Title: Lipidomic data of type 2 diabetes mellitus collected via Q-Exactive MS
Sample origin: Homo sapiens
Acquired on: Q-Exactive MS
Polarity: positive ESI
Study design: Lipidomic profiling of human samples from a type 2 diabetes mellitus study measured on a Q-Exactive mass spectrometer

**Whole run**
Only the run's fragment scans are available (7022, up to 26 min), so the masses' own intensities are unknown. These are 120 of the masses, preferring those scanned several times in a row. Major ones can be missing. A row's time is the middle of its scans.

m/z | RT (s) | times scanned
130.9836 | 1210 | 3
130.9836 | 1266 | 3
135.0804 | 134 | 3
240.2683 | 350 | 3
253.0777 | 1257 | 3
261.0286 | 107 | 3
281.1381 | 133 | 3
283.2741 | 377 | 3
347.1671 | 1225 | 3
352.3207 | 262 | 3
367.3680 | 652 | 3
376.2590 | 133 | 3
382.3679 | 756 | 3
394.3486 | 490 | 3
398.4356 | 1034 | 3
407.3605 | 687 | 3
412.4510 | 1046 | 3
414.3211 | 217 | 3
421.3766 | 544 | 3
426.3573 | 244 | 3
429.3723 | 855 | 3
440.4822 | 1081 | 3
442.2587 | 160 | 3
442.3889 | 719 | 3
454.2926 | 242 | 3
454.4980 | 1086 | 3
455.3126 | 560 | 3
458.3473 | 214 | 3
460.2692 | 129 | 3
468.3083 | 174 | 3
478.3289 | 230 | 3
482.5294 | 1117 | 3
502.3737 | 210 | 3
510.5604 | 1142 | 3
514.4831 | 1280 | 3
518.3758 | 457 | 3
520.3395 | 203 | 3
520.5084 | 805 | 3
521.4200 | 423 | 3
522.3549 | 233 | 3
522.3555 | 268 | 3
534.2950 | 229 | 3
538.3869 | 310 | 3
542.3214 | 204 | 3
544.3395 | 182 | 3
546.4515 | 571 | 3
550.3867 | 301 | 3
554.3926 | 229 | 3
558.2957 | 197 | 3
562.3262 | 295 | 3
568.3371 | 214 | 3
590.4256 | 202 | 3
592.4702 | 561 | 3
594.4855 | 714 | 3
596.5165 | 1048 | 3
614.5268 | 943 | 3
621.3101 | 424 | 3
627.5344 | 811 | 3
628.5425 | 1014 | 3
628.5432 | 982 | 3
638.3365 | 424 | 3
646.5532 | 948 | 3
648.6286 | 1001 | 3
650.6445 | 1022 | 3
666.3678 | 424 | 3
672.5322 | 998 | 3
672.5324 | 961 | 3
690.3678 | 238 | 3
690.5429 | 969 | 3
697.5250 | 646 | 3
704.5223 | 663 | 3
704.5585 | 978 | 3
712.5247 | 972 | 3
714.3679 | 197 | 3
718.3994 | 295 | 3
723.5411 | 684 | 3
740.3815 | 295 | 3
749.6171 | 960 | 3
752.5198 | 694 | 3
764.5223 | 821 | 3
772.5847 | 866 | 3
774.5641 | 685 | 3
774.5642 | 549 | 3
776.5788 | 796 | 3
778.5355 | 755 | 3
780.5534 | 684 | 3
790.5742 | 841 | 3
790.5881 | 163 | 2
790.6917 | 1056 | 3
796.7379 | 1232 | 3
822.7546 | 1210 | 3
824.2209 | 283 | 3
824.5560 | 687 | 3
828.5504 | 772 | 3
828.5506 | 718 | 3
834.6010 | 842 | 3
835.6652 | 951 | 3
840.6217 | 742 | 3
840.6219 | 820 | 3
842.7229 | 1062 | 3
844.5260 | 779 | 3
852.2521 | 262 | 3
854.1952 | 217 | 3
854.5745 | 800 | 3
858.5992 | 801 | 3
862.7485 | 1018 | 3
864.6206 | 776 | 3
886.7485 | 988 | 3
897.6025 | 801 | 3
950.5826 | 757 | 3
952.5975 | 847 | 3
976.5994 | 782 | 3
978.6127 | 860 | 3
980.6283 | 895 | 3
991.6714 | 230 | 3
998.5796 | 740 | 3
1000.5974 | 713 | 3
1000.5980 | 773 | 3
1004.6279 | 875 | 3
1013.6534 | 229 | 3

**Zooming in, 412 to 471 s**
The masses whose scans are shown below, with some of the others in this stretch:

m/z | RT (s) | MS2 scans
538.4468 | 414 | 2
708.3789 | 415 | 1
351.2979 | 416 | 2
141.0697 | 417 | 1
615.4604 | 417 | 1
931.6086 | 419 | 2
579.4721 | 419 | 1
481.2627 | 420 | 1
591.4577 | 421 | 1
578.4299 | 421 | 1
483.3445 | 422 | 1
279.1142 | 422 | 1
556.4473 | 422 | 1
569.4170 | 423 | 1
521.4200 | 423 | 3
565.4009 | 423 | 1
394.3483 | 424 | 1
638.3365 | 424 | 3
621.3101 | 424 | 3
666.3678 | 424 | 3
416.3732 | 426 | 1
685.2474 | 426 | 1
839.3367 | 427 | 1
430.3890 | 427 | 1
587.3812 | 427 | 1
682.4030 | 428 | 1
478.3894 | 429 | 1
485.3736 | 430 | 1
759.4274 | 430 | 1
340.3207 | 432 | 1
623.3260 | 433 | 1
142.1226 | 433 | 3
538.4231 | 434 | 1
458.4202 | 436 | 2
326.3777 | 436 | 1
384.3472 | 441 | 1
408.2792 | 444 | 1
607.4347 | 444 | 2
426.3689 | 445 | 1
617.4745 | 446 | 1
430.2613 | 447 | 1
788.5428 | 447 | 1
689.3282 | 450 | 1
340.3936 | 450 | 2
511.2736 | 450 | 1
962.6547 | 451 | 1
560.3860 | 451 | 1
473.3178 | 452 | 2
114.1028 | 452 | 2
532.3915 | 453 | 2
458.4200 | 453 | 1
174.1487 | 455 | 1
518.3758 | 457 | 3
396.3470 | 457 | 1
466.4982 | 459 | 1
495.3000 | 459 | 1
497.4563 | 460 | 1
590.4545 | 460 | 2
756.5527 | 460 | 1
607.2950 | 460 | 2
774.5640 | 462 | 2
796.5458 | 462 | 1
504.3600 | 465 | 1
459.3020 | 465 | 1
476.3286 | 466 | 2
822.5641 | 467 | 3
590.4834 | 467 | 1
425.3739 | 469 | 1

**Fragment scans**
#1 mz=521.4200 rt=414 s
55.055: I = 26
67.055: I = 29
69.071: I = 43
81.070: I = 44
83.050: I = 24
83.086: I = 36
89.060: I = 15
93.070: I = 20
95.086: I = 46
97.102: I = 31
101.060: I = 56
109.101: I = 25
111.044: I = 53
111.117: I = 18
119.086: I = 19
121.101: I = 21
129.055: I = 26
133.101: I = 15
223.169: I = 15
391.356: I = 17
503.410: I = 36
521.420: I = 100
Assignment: Low-mass fragments fit 133.101 C10H13+, 129.055 C6H9O3+, 121.101 C9H13+, 119.086 C9H11+, 111.117 C8H15+, 111.044 C6H7O2+, 109.101 C8H13+, 101.060 C5H9O2+, 97.102 C7H13+, 95.086 C7H11+, 93.070 C7H9+, 89.060 C4H9O2+, 83.086 C6H11+, 83.050 C5H7O+, 81.070 C6H9+, 69.071 C5H9+, 67.055 C5H7+.

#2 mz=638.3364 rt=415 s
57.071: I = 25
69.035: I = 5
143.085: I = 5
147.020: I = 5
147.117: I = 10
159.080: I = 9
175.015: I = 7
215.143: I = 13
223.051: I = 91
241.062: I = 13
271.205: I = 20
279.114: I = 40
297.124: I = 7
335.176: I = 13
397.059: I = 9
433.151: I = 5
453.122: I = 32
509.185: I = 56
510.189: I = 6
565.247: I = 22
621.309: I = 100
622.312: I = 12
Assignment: Composition C33H54NO7P2+; not identified further.

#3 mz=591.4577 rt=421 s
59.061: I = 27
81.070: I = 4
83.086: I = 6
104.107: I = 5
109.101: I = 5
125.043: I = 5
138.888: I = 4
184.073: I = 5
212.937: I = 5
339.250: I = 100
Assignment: Low-mass fragments fit 104.107 C5H14NO+, 83.086 C6H11+, 59.061 C2H7N2+. Tentative formulas, best first: C31H63N2O8+, score 0.46.

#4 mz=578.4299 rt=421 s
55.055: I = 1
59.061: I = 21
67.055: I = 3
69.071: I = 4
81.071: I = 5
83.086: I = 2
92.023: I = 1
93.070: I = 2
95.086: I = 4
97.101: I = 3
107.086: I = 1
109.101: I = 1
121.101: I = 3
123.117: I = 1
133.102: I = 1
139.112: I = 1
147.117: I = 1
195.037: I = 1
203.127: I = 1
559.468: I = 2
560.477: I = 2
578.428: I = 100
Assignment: Ion C34H57N3NaO3+, likely [M+Na]+ of C34H57N3O3; structure open. This ion alone may not settle the call.
Peaks:
- 578.428: precursor
- 147.117: C11H15+
- 139.112: C9H15O+
- 133.102: C10H13+
- 121.101: C9H13+
- 109.101: C8H13+
- 107.086: C8H11+
- 97.101: C7H13+
- 95.086: C7H11+
- 93.070: C7H9+
- 83.086: C6H11+
- 81.071: C6H9+
- 69.071: C5H9+
- 67.055: C5H7+
- 59.061: C2H7N2+

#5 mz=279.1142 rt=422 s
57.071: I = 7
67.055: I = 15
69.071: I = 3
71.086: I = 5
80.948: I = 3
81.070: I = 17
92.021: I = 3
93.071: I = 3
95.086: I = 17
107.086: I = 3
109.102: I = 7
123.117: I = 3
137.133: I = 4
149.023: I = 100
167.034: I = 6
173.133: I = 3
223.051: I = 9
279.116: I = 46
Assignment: Low-mass fragments fit 109.102 C8H13+, 95.086 C7H11+, 81.070 C6H9+, 67.055 C5H7+. Tentative formulas, best first: C15H20O3P+, score 0.15.

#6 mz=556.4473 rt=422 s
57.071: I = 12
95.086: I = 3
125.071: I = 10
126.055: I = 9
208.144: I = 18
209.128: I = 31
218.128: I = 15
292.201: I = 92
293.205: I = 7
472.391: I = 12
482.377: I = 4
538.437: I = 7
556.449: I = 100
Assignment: Appears at about the same time as scan 4, and together they fit one molecule, C34H57N3O3, as [M+Na]+ there and [M+H]+ here. That would make the ion C34H58N3O3+.

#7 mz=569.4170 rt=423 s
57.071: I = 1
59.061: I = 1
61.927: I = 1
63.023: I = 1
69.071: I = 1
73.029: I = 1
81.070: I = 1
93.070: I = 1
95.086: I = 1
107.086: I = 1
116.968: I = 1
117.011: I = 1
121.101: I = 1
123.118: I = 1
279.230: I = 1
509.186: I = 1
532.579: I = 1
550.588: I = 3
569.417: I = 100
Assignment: Low-mass fragments fit 123.118 C9H15+, 107.086 C8H11+, 95.086 C7H11+, 93.070 C7H9+, 81.070 C6H9+, 73.029 C3H5O2+, 63.023 C5H3+, 57.071 C4H9+.

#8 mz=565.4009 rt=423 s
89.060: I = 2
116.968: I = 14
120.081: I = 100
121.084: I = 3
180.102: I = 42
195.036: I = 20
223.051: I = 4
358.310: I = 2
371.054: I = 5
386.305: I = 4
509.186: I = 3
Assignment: Ion C35H53N2O4+, likely [M+H]+ of C35H52N2O4; structure open. Class: Carboxylic acids and derivatives.
Chance of each structure for C35H52N2O4 [M+H]+:
- CCCCCCCCCCCCCCCC(=O)NC(Cc1ccccc1)C(=O)NC(Cc1ccccc1)C(=O)OC (in silico): 0.19
- something else: 0.81
Peaks:
- 386.305: C25H40NO2+
- 223.051: C13H7N2O2+
- 180.102: C10H14NO2+
- 120.081: C8H10N+

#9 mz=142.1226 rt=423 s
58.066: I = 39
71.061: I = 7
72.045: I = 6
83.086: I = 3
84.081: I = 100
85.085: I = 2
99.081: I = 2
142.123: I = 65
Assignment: Ion C8H16NO+, likely [M+H]+ of C8H15NO; structure open.
Peaks:
- 142.123: precursor
- 84.081: C5H10N+ (loss of C3H6O)
- 72.045: C3H6NO+ (loss of C5H10)
- 58.066: C3H8N+ (loss of C5H8O)

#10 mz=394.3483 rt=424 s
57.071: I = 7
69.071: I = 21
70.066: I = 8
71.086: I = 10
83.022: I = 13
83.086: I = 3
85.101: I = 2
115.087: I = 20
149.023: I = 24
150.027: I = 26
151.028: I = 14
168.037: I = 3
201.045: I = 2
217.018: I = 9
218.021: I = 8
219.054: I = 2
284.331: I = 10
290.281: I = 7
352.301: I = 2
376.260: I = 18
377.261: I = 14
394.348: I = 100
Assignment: Low-mass fragments fit 115.087 C5H11N2O+, 85.101 C6H13+, 83.086 C6H11+, 71.086 C5H11+, 70.066 C4H8N+, 69.071 C5H9+, 57.071 C4H9+.

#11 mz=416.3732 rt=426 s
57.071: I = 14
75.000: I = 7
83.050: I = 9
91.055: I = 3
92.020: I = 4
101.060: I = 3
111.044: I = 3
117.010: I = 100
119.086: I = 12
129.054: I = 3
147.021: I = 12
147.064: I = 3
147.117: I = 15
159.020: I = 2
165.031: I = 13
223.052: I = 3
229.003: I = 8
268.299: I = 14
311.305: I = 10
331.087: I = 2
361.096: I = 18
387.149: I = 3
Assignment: Ion formula probably C24H50NO4+. This scan alone may not settle the call. Some main peaks are unassigned, so the spectrum may be mixed.

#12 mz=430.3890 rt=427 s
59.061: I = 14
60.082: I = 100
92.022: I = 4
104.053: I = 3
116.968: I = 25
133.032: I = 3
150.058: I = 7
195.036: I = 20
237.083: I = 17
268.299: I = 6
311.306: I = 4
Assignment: Ion formula probably C25H52NO4+.
Peaks:
- 60.082: C3H10N+

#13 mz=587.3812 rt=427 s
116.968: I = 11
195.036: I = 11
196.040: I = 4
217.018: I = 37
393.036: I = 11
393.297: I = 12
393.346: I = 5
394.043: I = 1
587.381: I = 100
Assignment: Elutes with scan 8, and the two masses fit one molecule, C35H52N2O4, as [M+H]+ there and [M+Na]+ here. The ion is then C35H52N2NaO4+.

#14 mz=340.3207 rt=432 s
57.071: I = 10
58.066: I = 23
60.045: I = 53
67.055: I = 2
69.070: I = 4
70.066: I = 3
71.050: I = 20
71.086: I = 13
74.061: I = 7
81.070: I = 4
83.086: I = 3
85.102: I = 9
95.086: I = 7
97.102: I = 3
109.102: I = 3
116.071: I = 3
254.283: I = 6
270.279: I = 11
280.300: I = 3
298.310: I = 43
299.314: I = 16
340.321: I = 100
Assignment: Composition C21H42NO2+; not identified further.
Peaks:
- 340.321: precursor
- 298.310: C19H40NO+ (loss of C2H2O)
- 270.279: C17H36NO+ (loss of C4H6O)
- 116.071: C5H10NO2+
- 109.102: C8H13+
- 97.102: C7H13+
- 95.086: C7H11+
- 85.102: C6H13+
- 83.086: C6H11+
- 81.070: C6H9+
- 74.061: C3H8NO+
- 71.086: C5H11+
- 71.050: C4H7O+
- 70.066: C4H8N+
- 69.070: C5H9+
- 67.055: C5H7+
- 60.045: C2H6NO+
- 58.066: C3H8N+
- 57.071: C4H9+

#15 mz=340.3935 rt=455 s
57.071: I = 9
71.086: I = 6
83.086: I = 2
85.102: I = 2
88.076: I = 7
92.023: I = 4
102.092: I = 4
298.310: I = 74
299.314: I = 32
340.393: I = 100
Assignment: Ion formula probably C23H50N+. Some main peaks are unassigned, so the spectrum may be mixed.

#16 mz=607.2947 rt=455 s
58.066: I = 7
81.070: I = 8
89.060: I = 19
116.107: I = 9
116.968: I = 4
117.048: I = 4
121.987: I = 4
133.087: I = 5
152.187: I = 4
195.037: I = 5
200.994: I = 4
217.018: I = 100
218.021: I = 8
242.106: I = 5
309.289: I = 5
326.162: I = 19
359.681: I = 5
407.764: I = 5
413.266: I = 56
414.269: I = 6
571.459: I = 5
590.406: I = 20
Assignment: Low-mass fragments fit 133.087 C6H13O3+, 116.107 C6H14NO+, 89.060 C4H9O2+, 81.070 C6H9+.

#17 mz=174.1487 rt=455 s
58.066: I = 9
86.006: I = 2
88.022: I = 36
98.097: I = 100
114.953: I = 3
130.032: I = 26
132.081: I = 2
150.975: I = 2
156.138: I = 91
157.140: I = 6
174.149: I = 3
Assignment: Composition C9H20NO2+; not identified further.
Peaks:
- 174.149: precursor
- 156.138: C9H18NO+ (loss of H2O)
- 98.097: C6H12N+ (loss of C3H8O2)
- 58.066: C3H8N+

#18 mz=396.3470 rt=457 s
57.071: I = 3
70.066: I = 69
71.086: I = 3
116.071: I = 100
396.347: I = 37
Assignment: Ion C24H46NO3+, likely [M+H]+ of C24H45NO3; structure open.
Chance of each structure for C24H45NO3 [M+H]+:
- 1-nonadecanoylpyrrolidine-2-carboxylic acid, CCCCCCCCCCCCCCCCCCC(=O)N1CCCC1C(=O)O (in silico): 0.21
- something else: 0.79
Peaks:
- 396.347: precursor
- 116.071: C5H10NO2+
- 70.066: C4H8N+

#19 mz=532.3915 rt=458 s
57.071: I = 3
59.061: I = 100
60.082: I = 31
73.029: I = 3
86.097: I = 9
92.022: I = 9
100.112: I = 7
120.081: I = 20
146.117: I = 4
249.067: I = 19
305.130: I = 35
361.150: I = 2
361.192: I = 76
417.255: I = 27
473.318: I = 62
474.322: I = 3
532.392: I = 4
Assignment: Low-mass fragments fit 120.081 C8H10N+, 100.112 C6H14N+, 86.097 C5H12N+.

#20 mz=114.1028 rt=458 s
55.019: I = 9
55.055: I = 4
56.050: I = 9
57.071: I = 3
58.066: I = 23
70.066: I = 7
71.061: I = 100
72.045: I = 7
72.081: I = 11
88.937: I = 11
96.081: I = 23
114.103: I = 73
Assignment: Ion C5H12N3+, likely [M+H]+ of C5H11N3; structure open.
Peaks:
- 114.103: precursor
- 72.081: C4H10N+ (loss of CH2N2)
- 71.061: C3H7N2+ (loss of C2H5N)
- 70.066: C4H8N+ (loss of CH4N2)
- 58.066: C3H8N+ (loss of C2H4N2)
- 56.050: C3H6N+ (loss of C2H6N2)

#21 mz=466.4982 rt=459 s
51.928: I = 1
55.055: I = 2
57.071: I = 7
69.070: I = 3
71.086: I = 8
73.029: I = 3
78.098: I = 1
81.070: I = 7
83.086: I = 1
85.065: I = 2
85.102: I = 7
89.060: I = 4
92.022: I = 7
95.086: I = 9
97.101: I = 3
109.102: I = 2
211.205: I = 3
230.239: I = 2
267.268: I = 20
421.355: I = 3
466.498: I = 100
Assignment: Ion C31H64NO+, likely [M]+ of C31H64NO; structure open.
Chance of each structure for C31H64NO [M]+:
- CCCCCCCCCCCCCC(=O)CCCC[N+](C)(C)CCCCCCCCCCC (in silico): 0.17
- something else: 0.83
Peaks:
- 466.498: precursor
- 267.268: C18H35O+
- 109.102: C8H13+
- 97.101: C7H13+
- 95.086: C7H11+
- 85.102: C6H13+
- 85.065: C5H9O+
- 83.086: C6H11+
- 81.070: C6H9+
- 71.086: C5H11+
- 69.070: C5H9+
- 57.071: C4H9+
- 55.055: C4H7+

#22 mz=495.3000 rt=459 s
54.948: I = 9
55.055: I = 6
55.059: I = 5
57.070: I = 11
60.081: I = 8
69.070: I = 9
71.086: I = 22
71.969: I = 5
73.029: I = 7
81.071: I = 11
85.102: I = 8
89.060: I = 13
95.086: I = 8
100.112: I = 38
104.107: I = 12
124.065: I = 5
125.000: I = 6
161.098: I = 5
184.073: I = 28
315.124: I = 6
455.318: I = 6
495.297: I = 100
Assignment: Low-mass fragments fit 104.107 C5H14NO+, 100.112 C6H14N+, 95.086 C7H11+, 89.060 C4H9O2+, 85.102 C6H13+, 81.071 C6H9+, 73.029 C3H5O2+, 71.086 C5H11+, 69.070 C5H9+, 60.081 C3H10N+, 57.070 C4H9+, 55.055 C4H7+.

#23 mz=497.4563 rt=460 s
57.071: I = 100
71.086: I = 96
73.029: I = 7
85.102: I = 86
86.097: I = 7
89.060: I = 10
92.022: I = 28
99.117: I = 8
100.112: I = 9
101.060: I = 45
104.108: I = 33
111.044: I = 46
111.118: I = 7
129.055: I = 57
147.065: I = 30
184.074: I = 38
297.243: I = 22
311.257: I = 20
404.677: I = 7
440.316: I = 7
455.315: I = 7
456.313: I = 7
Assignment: Low-mass fragments fit 129.055 C6H9O3+, 111.044 C6H7O2+, 104.108 C5H14NO+, 101.060 C5H9O2+, 100.112 C6H14N+, 99.117 C7H15+, 89.060 C4H9O2+, 86.097 C5H12N+, 85.102 C6H13+, 73.029 C3H5O2+, 71.086 C5H11+.

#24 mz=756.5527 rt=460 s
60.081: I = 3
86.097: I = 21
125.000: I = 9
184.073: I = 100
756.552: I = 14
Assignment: PC 34:3, C42H78NO8P, [M+H]+; phosphatidylcholine by its class-specific fragments.
Peaks:
- 756.552: precursor
- 184.073: C5H15NO4P+
- 125.000: C2H6O4P+
- 86.097: C5H12N+

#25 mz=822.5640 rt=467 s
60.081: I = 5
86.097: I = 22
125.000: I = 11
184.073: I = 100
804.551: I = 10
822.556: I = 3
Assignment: Ion C46H81NO9P+, likely [M+H]+ of C46H80NO9P; structure open. Class: Glycerophospholipids.
Peaks:
- 184.073: C5H15NO4P+
- 125.000: C2H6O4P+
- 86.097: C5H12N+
- 60.081: C3H10N+

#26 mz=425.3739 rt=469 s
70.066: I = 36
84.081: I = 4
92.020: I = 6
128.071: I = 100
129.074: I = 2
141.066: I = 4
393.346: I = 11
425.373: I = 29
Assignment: Ion C25H49N2O3+, likely [M+H]+ of C25H48N2O3; structure open. Class: Carboxylic acids and derivatives.
Chance of each structure for C25H48N2O3 [M+H]+:
- CCCCCCCCCCCCCCCCCCNC(=O)C1CCCN1C(=O)OC (in silico): 0.16
- something else: 0.84
Peaks:
- 425.373: precursor
- 128.071: C6H10NO2+
- 84.081: C5H10N+
- 70.066: C4H8N+

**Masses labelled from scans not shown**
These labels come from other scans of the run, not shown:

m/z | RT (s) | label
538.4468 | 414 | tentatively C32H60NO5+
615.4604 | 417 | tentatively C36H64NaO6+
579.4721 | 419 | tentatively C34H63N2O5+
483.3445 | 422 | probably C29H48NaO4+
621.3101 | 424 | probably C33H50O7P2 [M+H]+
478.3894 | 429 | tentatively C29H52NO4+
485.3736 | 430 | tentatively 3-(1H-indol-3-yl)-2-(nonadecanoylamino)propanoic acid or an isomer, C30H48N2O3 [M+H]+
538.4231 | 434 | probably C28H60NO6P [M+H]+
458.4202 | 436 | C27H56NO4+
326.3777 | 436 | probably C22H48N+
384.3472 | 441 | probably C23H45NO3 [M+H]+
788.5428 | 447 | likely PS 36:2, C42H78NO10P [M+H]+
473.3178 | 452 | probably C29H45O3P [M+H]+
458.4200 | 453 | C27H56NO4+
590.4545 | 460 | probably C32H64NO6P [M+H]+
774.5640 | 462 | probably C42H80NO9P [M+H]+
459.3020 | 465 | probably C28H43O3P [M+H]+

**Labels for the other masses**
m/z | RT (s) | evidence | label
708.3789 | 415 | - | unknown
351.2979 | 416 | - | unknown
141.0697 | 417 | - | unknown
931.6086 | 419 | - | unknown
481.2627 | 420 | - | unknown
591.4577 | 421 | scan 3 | unknown
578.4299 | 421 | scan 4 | probably C34H57N3O3 [M+Na]+
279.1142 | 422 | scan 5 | unknown
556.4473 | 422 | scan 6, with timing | probably [M+H]+ of the molecule that gives 578.4299 (C34H57N3O3)
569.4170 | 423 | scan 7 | unknown
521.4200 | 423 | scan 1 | unknown
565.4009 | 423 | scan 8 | probably C35H52N2O4 [M+H]+
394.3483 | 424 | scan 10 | unknown
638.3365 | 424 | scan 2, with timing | probably [M+NH4]+ of the molecule that gives 621.3101 (C33H50O7P2)
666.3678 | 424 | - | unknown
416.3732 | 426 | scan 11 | tentatively C24H50NO4+ (the spectrum may be mixed)
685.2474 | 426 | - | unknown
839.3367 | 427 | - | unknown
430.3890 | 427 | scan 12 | tentatively C25H52NO4+
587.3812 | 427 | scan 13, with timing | probably [M+Na]+ of the molecule that gives 565.4009 (C35H52N2O4)
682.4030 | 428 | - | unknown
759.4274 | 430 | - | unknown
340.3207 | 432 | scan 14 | C21H42NO2+
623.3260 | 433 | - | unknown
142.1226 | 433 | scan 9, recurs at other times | probably C8H15NO [M+H]+ (perhaps background, or a peak's tail)
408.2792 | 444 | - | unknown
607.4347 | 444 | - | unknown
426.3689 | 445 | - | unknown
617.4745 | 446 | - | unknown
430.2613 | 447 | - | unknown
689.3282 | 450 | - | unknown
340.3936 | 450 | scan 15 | tentatively C23H50N+ (the spectrum may be mixed)
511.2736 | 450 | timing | probably [M+K]+ of the molecule that gives 473.3178 (C29H45O3P)
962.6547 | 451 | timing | probably [2M+NH4]+ of the molecule that gives 473.3178 (C29H45O3P)
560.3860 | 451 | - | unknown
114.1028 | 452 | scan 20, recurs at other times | probably C5H11N3 [M+H]+ (perhaps background, or a peak's tail)
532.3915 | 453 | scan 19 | unknown
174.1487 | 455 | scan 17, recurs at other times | C9H20NO2+ (perhaps background, or a peak's tail)
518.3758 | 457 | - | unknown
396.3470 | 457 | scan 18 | probably C24H45NO3 [M+H]+
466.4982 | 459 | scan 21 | probably C31H64NO [M]+
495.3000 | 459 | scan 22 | unknown
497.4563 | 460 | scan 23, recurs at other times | unknown (perhaps background, or a peak's tail)
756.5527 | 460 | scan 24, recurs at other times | PC 34:3, C42H78NO8P [M+H]+ (perhaps background, or a peak's tail)
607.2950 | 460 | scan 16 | unknown
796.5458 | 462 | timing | probably [M+Na]+ of the molecule that gives 774.5640 (C42H80NO9P)
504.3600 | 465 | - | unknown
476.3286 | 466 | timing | probably [M+NH4]+ of the molecule that gives 459.3020 (C28H43O3P)
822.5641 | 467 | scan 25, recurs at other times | probably C46H80NO9P [M+H]+ (perhaps background, or a peak's tail)
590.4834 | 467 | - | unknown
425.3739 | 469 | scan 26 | probably C25H48N2O3 [M+H]+

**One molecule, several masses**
- At 421 s, 2 masses probably come from one molecule, C34H57N3O3: 578.4299 [M+Na]+ and 556.4473 [M+H]+.
- At 423 s, 2 masses probably come from one molecule, C35H52N2O4: 565.4009 [M+H]+ and 587.3812 [M+Na]+.
- At 424 s, 2 masses probably come from one molecule, C33H50O7P2: 621.3101 [M+H]+ and 638.3365 [M+NH4]+.
- At 452 s, 3 masses probably come from one molecule, C29H45O3P: 473.3178 [M+H]+, 511.2736 [M+K]+ and 962.6547 [2M+NH4]+.
- At 462 s, 2 masses probably come from one molecule, C42H80NO9P: 774.5640 [M+H]+ and 796.5458 [M+Na]+.
- At 465 s, 2 masses probably come from one molecule, C28H43O3P: 459.3020 [M+H]+ and 476.3286 [M+NH4]+.